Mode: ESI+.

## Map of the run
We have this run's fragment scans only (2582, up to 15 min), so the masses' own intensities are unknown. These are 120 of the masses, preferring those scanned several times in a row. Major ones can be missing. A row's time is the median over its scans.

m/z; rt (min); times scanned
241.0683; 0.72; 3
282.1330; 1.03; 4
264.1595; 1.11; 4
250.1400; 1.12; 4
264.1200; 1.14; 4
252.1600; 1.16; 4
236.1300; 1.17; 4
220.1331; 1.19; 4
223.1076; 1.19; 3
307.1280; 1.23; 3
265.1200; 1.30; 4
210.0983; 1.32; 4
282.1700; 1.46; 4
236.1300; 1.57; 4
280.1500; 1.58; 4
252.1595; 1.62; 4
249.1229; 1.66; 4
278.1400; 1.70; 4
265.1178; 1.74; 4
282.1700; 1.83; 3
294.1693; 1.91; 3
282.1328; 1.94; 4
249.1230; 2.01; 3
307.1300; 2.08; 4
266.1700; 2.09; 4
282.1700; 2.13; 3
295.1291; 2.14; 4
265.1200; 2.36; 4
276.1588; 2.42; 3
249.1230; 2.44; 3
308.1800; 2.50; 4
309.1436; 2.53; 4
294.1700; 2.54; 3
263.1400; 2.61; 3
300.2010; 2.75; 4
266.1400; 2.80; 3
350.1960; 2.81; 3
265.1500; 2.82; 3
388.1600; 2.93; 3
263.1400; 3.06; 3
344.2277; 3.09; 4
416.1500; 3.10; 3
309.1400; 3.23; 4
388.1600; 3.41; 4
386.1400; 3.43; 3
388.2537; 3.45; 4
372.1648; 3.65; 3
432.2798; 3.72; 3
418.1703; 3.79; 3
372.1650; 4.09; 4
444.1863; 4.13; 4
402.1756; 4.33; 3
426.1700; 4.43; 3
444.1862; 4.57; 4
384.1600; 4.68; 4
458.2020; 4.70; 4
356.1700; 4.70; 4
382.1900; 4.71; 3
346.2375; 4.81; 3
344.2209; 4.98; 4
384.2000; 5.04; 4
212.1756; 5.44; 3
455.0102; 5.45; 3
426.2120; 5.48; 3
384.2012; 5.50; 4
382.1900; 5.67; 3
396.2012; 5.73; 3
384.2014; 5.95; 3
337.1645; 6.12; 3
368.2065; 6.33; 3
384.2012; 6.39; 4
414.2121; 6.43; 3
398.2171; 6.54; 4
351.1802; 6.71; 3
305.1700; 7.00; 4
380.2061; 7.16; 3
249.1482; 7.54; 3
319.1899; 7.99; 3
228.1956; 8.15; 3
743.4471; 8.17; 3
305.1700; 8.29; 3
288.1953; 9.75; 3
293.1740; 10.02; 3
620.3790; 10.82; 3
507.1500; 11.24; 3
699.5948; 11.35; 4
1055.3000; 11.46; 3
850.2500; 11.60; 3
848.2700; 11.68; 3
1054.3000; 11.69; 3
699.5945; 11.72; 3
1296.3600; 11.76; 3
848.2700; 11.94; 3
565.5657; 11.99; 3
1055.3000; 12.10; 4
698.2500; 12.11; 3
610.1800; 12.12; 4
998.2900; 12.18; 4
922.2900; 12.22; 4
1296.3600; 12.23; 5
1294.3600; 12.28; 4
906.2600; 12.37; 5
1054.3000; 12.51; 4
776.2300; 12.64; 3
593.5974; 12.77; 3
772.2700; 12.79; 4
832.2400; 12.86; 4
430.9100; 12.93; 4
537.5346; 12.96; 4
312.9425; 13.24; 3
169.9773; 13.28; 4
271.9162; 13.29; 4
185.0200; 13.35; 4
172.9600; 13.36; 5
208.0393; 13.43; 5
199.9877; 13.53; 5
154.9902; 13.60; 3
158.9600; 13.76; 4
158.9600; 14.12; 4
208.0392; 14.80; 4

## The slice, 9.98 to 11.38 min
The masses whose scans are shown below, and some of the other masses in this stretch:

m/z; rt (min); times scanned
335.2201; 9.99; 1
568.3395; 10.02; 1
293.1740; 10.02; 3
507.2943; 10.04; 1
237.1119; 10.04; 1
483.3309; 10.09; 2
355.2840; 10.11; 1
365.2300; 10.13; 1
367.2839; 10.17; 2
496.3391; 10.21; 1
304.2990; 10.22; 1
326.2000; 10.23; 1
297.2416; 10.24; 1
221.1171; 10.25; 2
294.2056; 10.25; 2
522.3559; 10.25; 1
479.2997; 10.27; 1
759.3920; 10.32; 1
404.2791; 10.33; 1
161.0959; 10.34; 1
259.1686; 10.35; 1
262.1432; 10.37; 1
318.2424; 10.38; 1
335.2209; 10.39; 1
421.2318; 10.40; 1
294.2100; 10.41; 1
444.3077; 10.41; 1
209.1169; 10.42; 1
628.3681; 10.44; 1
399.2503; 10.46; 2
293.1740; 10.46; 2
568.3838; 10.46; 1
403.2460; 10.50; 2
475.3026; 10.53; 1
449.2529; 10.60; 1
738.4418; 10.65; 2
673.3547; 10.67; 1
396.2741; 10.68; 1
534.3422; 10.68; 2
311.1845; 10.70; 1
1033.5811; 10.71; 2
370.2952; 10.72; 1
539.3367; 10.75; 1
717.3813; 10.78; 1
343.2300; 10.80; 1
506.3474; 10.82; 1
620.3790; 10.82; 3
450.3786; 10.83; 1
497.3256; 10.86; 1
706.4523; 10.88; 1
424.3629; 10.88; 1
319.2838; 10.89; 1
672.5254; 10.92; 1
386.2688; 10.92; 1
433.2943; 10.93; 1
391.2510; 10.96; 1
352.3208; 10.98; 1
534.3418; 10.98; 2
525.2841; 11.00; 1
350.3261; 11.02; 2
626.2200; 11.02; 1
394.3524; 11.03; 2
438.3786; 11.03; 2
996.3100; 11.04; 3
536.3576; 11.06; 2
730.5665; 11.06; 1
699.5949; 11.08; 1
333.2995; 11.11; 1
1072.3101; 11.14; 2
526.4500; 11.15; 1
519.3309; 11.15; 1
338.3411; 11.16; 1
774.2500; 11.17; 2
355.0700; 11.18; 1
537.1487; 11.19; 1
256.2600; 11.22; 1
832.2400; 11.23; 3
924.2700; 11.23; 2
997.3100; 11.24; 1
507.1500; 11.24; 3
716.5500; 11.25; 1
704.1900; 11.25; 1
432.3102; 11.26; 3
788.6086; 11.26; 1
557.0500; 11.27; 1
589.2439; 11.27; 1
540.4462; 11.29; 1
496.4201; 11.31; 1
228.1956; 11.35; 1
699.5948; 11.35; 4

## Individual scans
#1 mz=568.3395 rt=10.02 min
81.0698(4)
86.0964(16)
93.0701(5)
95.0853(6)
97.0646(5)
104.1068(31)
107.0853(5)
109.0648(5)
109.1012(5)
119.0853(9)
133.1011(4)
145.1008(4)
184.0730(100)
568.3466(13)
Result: Fragments are those of a lysophosphatidylcholine. Mass fits LPC 22:6, C30H50NO7P, as [M+H]+.
Peaks: 81.0698 C6H9+ | 86.0964 C5H12N+ | 93.0701 C7H9+ | 95.0853 C7H11+ | 97.0646 C6H9O+ | 104.1068 C5H14NO+ | 107.0853 C8H11+ | 109.0648 C7H9O+ | 109.1012 C8H13+ | 119.0853 C9H11+ | 133.1011 C10H13+ | 145.1008 C11H13+ | 184.0730 C5H15NO4P+

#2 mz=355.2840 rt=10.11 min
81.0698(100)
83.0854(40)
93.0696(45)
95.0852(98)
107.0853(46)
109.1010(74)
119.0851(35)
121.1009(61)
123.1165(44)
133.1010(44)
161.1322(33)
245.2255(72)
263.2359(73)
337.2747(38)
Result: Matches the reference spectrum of MG 18:2: C21H38O4, ion [M+H]+.
Peaks: 81.0698 C6H9+ | 83.0854 C6H11+ | 93.0696 C7H9+ | 95.0852 C7H11+ | 107.0853 C8H11+ | 109.1010 C8H13+ | 119.0851 C9H11+ | 121.1009 C9H13+ | 123.1165 C9H15+ | 133.1010 C10H13+ | 161.1322 C12H17+ | 245.2255 C18H29+ | 263.2359 C18H31O+ loss of C3H8O3

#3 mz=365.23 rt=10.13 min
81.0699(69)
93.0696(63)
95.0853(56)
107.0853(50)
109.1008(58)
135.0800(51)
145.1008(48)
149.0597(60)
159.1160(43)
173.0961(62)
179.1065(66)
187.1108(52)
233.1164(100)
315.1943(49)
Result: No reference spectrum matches. No confident formula. Fragments with one fitting formula: 159.1160 C12H15+, 145.1008 C11H13+, 135.0800 C9H11O+, 109.1008 C8H13+, 107.0853 C8H11+, 95.0853 C7H11+, 93.0696 C7H9+, 81.0699 C6H9+.

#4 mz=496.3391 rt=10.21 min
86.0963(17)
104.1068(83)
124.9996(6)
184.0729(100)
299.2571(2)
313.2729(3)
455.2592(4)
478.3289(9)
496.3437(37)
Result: lysophosphatidylcholine; LPC 16:0; C24H50NO7P; [M+H]+.
Peaks: 86.0963 C5H12N+ | 104.1068 C5H14NO+ | 124.9996 C2H6O4P+ | 184.0729 C5H15NO4P+ | 478.3289 C24H49NO6P+ loss of H2O | 496.3437 C24H51NO7P+ (precursor)

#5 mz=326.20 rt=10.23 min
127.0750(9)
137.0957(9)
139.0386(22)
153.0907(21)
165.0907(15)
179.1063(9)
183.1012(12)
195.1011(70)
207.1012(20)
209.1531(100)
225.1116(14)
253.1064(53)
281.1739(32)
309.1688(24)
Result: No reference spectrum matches. No confident formula. Fragments with one fitting formula: 137.0957 C9H13O+.

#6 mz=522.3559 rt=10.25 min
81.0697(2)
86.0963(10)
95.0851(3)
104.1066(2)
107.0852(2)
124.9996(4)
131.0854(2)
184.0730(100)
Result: [M+H]+ of LPC 18:1, C26H52NO7P (rule-based lipid annotation). Double-bond position and branching are not determined.
Peaks: 86.0963 C5H12N+ | 124.9996 C2H6O4P+ | 184.0730 C5H15NO4P+

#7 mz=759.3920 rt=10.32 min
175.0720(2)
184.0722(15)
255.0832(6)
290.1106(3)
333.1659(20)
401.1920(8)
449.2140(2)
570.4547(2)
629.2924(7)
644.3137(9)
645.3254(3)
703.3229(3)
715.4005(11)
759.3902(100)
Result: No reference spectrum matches. No confident formula.

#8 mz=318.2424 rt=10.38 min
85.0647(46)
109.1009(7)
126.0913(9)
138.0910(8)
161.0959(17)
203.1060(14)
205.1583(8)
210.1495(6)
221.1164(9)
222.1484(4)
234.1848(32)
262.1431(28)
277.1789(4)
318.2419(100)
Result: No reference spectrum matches. No confident formula. Fragments with one fitting formula: 138.0910 C8H12NO+, 126.0913 C7H12NO+, 109.1009 C8H13+, 85.0647 C5H9O+.

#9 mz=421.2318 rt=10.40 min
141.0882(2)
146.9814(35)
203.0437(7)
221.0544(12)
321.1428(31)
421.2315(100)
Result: [M+Na]+ of Tri(butoxyethyl)phosphate (C18H39O7P); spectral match. CCCCOCCOP(=O)(OCCOCCCC)OCCOCCCC.
Peaks: 141.0882 C6H14NaO2+ | 146.9814 C2H5NaO4P+ | 203.0437 C6H13NaO4P+ | 221.0544 C6H15NaO5P+ | 321.1428 C12H27NaO6P+ loss of C6H12O | 421.2315 C18H39NaO7P+ (precursor)

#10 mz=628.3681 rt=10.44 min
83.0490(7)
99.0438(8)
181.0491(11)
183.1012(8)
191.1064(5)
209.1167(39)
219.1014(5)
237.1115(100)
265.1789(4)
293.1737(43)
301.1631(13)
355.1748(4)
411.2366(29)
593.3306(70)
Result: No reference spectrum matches. No confident formula. Fragments with one fitting formula: 99.0438 C5H7O2+, 83.0490 C5H7O+.

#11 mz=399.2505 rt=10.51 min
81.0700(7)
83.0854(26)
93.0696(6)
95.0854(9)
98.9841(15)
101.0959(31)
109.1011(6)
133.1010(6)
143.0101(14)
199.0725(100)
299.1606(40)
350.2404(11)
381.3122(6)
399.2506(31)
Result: Comes out with scan 9, and the two masses fit one molecule, C18H39O7P, as [M+Na]+ there and [M+H]+ here. Tentative: Tri(butoxyethyl)phosphate (C18H39O7P, [M+H]+), CCCCOCCOP(=O)(OCCOCCCC)OCCOCCCC, or a close isomer. Belongs to Organic acids and derivatives > Organic phosphoric acids and derivatives.
Peaks: 83.0854 C6H11+ | 98.9841 H4O4P+ | 101.0959 C6H13O+ | 143.0101 C2H8O5P+ | 199.0725 C6H16O5P+ | 299.1606 C12H28O6P+ loss of C6H12O | 399.2506 C18H40O7P+ (precursor)

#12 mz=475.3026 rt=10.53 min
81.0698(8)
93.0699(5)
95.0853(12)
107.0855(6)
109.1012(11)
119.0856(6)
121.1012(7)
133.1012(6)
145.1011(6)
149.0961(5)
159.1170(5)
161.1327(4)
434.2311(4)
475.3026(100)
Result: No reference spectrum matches. No confident formula. Fragments with one fitting formula: 161.1327 C12H17+, 159.1170 C12H15+, 149.0961 C10H13O+, 145.1011 C11H13+, 133.1012 C10H13+, 121.1012 C9H13+, 119.0856 C9H11+, 109.1012 C8H13+, 107.0855 C8H11+, 95.0853 C7H11+, 93.0699 C7H9+, 81.0698 C6H9+.

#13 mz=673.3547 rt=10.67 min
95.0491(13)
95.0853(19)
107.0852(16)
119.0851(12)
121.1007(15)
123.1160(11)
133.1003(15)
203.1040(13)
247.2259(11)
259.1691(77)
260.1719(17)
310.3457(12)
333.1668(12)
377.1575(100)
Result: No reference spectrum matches. No confident formula. Fragments with one fitting formula: 121.1007 C9H13+, 119.0851 C9H11+, 107.0852 C8H11+, 95.0853 C7H11+, 95.0491 C6H7O+.

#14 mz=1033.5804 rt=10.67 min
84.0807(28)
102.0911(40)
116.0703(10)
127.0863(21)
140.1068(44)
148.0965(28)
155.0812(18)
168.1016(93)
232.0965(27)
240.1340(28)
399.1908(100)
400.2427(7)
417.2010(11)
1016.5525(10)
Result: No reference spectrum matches. No confident formula. Fragments with one fitting formula: 155.0812 C7H11N2O2+, 148.0965 C6H14NO3+, 140.1068 C8H14NO+, 127.0863 C6H11N2O+, 116.0703 C5H10NO2+, 102.0911 C5H12NO+, 84.0807 C5H10N+. Commonly read as 84.0807 (lysine or pipecolate immonium), though other structures fit.

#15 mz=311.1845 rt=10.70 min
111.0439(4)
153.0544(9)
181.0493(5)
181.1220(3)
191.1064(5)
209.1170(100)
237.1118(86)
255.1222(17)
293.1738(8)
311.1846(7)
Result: Putatively pranolium (C18H26NO2, [M+Na]+): CC(C)[N+](C)(C)CC(O)COc1cccc2ccccc12. Class: Naphthalenes.
Peaks: 111.0439 C6H7O2+ | 181.1220 C11H17O2+ loss of C7H9NNa | 191.1064 C12H15O2+ loss of C6H11NNa | 209.1170 C13H16NNa+• | 237.1118 C14H16NNaO+• | 255.1222 C14H18NNaO2+• | 311.1846 C18H26NNaO2+ (precursor)

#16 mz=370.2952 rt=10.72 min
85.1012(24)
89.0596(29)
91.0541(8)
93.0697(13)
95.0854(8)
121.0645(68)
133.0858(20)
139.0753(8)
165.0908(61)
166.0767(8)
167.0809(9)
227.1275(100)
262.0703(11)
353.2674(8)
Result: Tentative: MG 18:3 (C21H36O4, [M+NH4]+).
Peaks: 85.1012 C6H13+ | 93.0697 C7H9+ | 121.0645 C8H9O+ | 139.0753 C8H11O2+ | 165.0908 C10H13O2+ | 227.1275 C12H19O4+ loss of C9H21N

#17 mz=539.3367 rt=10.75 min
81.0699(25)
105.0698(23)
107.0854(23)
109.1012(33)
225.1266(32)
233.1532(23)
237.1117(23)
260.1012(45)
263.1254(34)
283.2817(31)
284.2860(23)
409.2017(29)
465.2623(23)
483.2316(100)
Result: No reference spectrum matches. No confident formula. Fragments with one fitting formula: 109.1012 C8H13+, 107.0854 C8H11+, 105.0698 C8H9+, 81.0699 C6H9+.

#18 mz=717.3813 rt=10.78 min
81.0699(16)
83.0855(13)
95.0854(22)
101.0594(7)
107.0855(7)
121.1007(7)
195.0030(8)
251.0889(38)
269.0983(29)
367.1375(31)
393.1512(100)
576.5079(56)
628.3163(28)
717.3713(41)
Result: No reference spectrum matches. No confident formula. Fragments with one fitting formula: 121.1007 C9H13+, 107.0855 C8H11+, 101.0594 C5H9O2+, 95.0854 C7H11+, 83.0855 C6H11+, 81.0699 C6H9+.

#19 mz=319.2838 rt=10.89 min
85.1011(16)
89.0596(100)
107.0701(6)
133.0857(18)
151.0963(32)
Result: Level 2: Triethylene Glycol Monododecyl Ether | C18H38O4 | [M+H]+ | CCCCCCCCCCCCOCCOCCOCCO Chain isomers are possible.
Peaks: 85.1011 C6H13+ | 107.0701 C4H11O3+ | 151.0963 C6H15O4+ loss of C12H24

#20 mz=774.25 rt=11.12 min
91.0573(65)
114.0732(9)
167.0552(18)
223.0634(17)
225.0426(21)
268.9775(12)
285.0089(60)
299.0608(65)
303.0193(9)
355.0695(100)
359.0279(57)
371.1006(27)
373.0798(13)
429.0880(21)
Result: Reads as siloxane background ion.

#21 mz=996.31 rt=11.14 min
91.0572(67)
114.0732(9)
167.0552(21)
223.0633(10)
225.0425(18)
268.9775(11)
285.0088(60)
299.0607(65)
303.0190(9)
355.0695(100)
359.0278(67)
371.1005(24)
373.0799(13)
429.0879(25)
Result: Reads as siloxane background ion.

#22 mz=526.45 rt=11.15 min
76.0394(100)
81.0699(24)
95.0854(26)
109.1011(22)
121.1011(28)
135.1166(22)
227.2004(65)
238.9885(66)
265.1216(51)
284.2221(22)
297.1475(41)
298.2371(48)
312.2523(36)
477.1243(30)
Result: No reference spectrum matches. No confident formula. Fragments with one fitting formula: 135.1166 C10H15+, 121.1011 C9H13+, 109.1011 C8H13+, 95.0854 C7H11+, 81.0699 C6H9+, 76.0394 C2H6NO2+.

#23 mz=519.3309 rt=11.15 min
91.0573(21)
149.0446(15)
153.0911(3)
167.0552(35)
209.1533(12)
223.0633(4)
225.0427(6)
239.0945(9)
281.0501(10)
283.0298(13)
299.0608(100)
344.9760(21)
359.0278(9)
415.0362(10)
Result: Reads as siloxane background ion.

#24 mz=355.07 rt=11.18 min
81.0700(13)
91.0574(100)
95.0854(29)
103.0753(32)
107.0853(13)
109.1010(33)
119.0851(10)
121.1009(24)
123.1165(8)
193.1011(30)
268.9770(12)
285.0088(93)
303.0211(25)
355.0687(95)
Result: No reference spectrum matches. No confident formula. Fragments with one fitting formula: 123.1165 C9H15+, 121.1009 C9H13+, 119.0851 C9H11+, 109.1010 C8H13+, 107.0853 C8H11+, 103.0753 C5H11O2+, 95.0854 C7H11+, 81.0700 C6H9+.

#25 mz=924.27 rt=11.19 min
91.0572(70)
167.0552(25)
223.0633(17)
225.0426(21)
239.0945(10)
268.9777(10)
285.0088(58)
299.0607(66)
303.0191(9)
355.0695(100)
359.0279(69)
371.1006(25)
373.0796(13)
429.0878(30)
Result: Reads as siloxane background ion.

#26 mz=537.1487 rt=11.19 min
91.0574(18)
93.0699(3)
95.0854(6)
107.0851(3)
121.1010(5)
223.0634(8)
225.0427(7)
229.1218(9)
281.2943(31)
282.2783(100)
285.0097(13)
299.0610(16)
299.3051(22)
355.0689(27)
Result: Reads as siloxane background ion.

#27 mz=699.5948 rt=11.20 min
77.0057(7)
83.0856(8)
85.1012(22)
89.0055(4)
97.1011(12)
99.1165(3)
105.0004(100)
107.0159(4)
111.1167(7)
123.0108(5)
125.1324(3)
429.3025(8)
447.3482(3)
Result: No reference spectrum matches. No confident formula. Fragments with one fitting formula: 111.1167 C8H15+, 97.1011 C7H13+, 85.1012 C6H13+, 83.0856 C6H11+.

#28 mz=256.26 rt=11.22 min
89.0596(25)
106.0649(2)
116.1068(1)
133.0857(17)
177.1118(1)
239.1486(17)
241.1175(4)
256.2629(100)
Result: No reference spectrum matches. No confident formula.

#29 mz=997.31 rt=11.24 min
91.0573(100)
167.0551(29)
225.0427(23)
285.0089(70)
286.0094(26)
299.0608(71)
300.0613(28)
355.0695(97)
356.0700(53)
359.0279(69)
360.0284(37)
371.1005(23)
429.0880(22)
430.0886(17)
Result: Reads as siloxane background ion.

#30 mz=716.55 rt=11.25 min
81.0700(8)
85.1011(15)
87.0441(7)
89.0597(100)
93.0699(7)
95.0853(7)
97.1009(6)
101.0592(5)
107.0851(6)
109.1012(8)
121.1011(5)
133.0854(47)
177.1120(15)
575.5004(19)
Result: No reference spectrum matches. No confident formula. Fragments with one fitting formula: 133.0854 C6H13O3+, 121.1011 C9H13+, 109.1012 C8H13+, 107.0851 C8H11+, 101.0592 C5H9O2+, 97.1009 C7H13+, 95.0853 C7H11+, 93.0699 C7H9+, 89.0597 C4H9O2+, 87.0441 C4H7O2+, 85.1011 C6H13+, 81.0700 C6H9+. Commonly read as 133.0854 (polyethylene glycol unit), 89.0597 (polyethylene glycol unit), though other structures fit.

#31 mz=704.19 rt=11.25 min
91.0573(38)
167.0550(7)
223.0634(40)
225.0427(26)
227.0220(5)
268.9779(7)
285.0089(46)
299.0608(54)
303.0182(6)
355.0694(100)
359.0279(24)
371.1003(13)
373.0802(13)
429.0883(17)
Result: Reads as siloxane background ion.

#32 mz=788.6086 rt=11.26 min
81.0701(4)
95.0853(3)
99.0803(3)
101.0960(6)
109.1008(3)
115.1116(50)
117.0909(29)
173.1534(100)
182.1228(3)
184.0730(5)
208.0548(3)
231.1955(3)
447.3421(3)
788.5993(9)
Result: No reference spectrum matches. No confident formula. Fragments with one fitting formula: 173.1534 C10H21O2+, 117.0909 C6H13O2+, 115.1116 C7H15O+, 101.0960 C6H13O+.

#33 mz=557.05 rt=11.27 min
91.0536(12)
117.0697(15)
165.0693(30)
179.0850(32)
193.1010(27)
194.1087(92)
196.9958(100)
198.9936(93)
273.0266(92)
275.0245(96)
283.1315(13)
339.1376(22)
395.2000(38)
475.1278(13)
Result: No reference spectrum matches. No confident formula. Fragments with one fitting formula: 117.0697 C9H9+, 91.0536 C7H7+.

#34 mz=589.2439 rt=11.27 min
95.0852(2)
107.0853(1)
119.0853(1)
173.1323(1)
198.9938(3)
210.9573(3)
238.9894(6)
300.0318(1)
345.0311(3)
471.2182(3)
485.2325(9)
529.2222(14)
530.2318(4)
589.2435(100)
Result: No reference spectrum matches. No confident formula. Fragments with one fitting formula: 173.1323 C13H17+, 119.0853 C9H11+, 107.0853 C8H11+, 95.0852 C7H11+.

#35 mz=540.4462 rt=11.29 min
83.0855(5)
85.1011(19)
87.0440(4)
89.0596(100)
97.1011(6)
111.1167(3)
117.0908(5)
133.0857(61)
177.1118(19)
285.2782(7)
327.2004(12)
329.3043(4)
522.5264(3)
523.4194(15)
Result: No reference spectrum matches. No confident formula. Fragments with one fitting formula: 133.0857 C6H13O3+, 117.0908 C6H13O2+, 97.1011 C7H13+, 89.0596 C4H9O2+, 85.1011 C6H13+, 83.0855 C6H11+. Commonly read as 133.0857 (polyethylene glycol unit), 89.0596 (polyethylene glycol unit), though other structures fit.

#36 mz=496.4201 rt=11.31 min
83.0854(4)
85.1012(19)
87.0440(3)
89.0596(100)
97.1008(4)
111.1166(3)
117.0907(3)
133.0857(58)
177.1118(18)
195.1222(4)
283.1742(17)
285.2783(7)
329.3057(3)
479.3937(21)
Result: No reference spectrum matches. No confident formula. Fragments with one fitting formula: 133.0857 C6H13O3+, 89.0596 C4H9O2+, 85.1012 C6H13+. Commonly read as 133.0857 (polyethylene glycol unit), 89.0596 (polyethylene glycol unit), though other structures fit.

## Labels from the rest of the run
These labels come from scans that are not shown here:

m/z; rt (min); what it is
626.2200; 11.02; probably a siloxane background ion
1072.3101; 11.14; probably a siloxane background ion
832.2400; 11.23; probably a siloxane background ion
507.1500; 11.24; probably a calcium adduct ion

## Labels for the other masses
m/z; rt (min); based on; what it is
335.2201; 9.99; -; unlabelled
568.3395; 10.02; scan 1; LPC 22:6, C30H50NO7P [M+H]+
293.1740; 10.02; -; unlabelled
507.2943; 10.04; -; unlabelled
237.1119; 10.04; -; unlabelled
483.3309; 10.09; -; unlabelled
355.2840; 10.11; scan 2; putatively MG 18:2, C21H38O4 [M+H]+
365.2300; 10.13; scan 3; unlabelled
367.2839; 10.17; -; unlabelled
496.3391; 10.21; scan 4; LPC 16:0, C24H50NO7P [M+H]+
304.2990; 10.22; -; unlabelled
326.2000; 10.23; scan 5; unlabelled
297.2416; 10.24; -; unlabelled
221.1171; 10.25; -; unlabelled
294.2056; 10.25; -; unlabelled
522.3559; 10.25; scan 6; LPC 18:1, C26H52NO7P [M+H]+
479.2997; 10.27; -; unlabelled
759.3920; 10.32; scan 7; unlabelled
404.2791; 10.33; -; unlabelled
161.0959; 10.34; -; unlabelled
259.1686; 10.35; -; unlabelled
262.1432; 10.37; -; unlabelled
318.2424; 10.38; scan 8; unlabelled
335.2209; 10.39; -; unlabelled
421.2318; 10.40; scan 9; putatively Tri(butoxyethyl)phosphate, C18H39O7P [M+Na]+, usually a lab contaminant
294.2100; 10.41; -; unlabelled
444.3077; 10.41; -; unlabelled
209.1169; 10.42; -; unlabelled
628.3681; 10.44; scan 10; unlabelled
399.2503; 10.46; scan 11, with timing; probably [M+H]+ of the molecule that gives 421.2318 (putatively Tri(butoxyethyl)phosphate), usually a lab contaminant
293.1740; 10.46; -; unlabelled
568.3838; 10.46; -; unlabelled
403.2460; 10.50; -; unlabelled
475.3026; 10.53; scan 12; unlabelled
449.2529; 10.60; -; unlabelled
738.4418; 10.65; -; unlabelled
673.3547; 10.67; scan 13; unlabelled
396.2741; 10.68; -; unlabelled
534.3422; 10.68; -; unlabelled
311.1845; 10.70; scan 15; putatively pranolium, C18H26NO2 [M+Na]+
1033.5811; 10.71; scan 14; unlabelled
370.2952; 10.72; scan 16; tentatively MG 18:3 or an isomer, C21H36O4 [M+NH4]+
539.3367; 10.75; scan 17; unlabelled
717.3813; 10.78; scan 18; unlabelled
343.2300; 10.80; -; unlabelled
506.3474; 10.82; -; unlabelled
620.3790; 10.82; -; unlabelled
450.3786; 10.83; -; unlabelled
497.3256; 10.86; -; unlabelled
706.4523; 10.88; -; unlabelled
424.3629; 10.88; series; probably a PEG-type polymer or detergent, in a series 44.026 Da apart in neutral mass
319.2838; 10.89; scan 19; putatively Triethylene Glycol Monododecyl Ether or an isomer, C18H38O4 [M+H]+, usually a lab contaminant
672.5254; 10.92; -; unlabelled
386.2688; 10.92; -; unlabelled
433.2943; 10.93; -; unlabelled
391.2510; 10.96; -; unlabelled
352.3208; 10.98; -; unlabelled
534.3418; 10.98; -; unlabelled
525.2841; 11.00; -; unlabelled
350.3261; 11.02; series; probably a PEG-type polymer or detergent, in a series 44.026 Da apart in neutral mass
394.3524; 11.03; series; probably a PEG-type polymer or detergent, in a series 44.026 Da apart in neutral mass
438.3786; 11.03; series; probably a PEG-type polymer or detergent, in a series 44.026 Da apart in neutral mass
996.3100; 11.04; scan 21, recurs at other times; probably a siloxane background ion (perhaps background, or a peak's tail)
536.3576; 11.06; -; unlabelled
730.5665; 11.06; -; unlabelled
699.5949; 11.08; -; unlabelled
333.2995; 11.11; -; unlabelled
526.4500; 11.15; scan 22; unlabelled
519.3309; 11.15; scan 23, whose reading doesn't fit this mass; unlabelled
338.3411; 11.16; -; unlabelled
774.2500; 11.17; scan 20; probably a siloxane background ion
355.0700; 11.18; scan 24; unlabelled
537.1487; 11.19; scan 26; probably a siloxane background ion
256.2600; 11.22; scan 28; unlabelled
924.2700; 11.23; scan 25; probably a siloxane background ion
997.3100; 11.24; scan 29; probably a siloxane background ion
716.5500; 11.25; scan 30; unlabelled
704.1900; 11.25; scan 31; probably a siloxane background ion
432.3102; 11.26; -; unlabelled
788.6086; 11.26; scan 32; unlabelled
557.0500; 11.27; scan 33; unlabelled
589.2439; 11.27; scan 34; unlabelled
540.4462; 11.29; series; probably a PEG-type polymer or detergent, in a series 44.026 Da apart in neutral mass
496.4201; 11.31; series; probably a PEG-type polymer or detergent, in a series 44.026 Da apart in neutral mass
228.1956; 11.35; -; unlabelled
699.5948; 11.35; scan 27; unlabelled

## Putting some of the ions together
- At 10.40 min, 2 masses probably come from one molecule, putatively Tri(butoxyethyl)phosphate (C18H39O7P), usually a lab contaminant: 421.2318 [M+Na]+ and 399.2503 [M+H]+.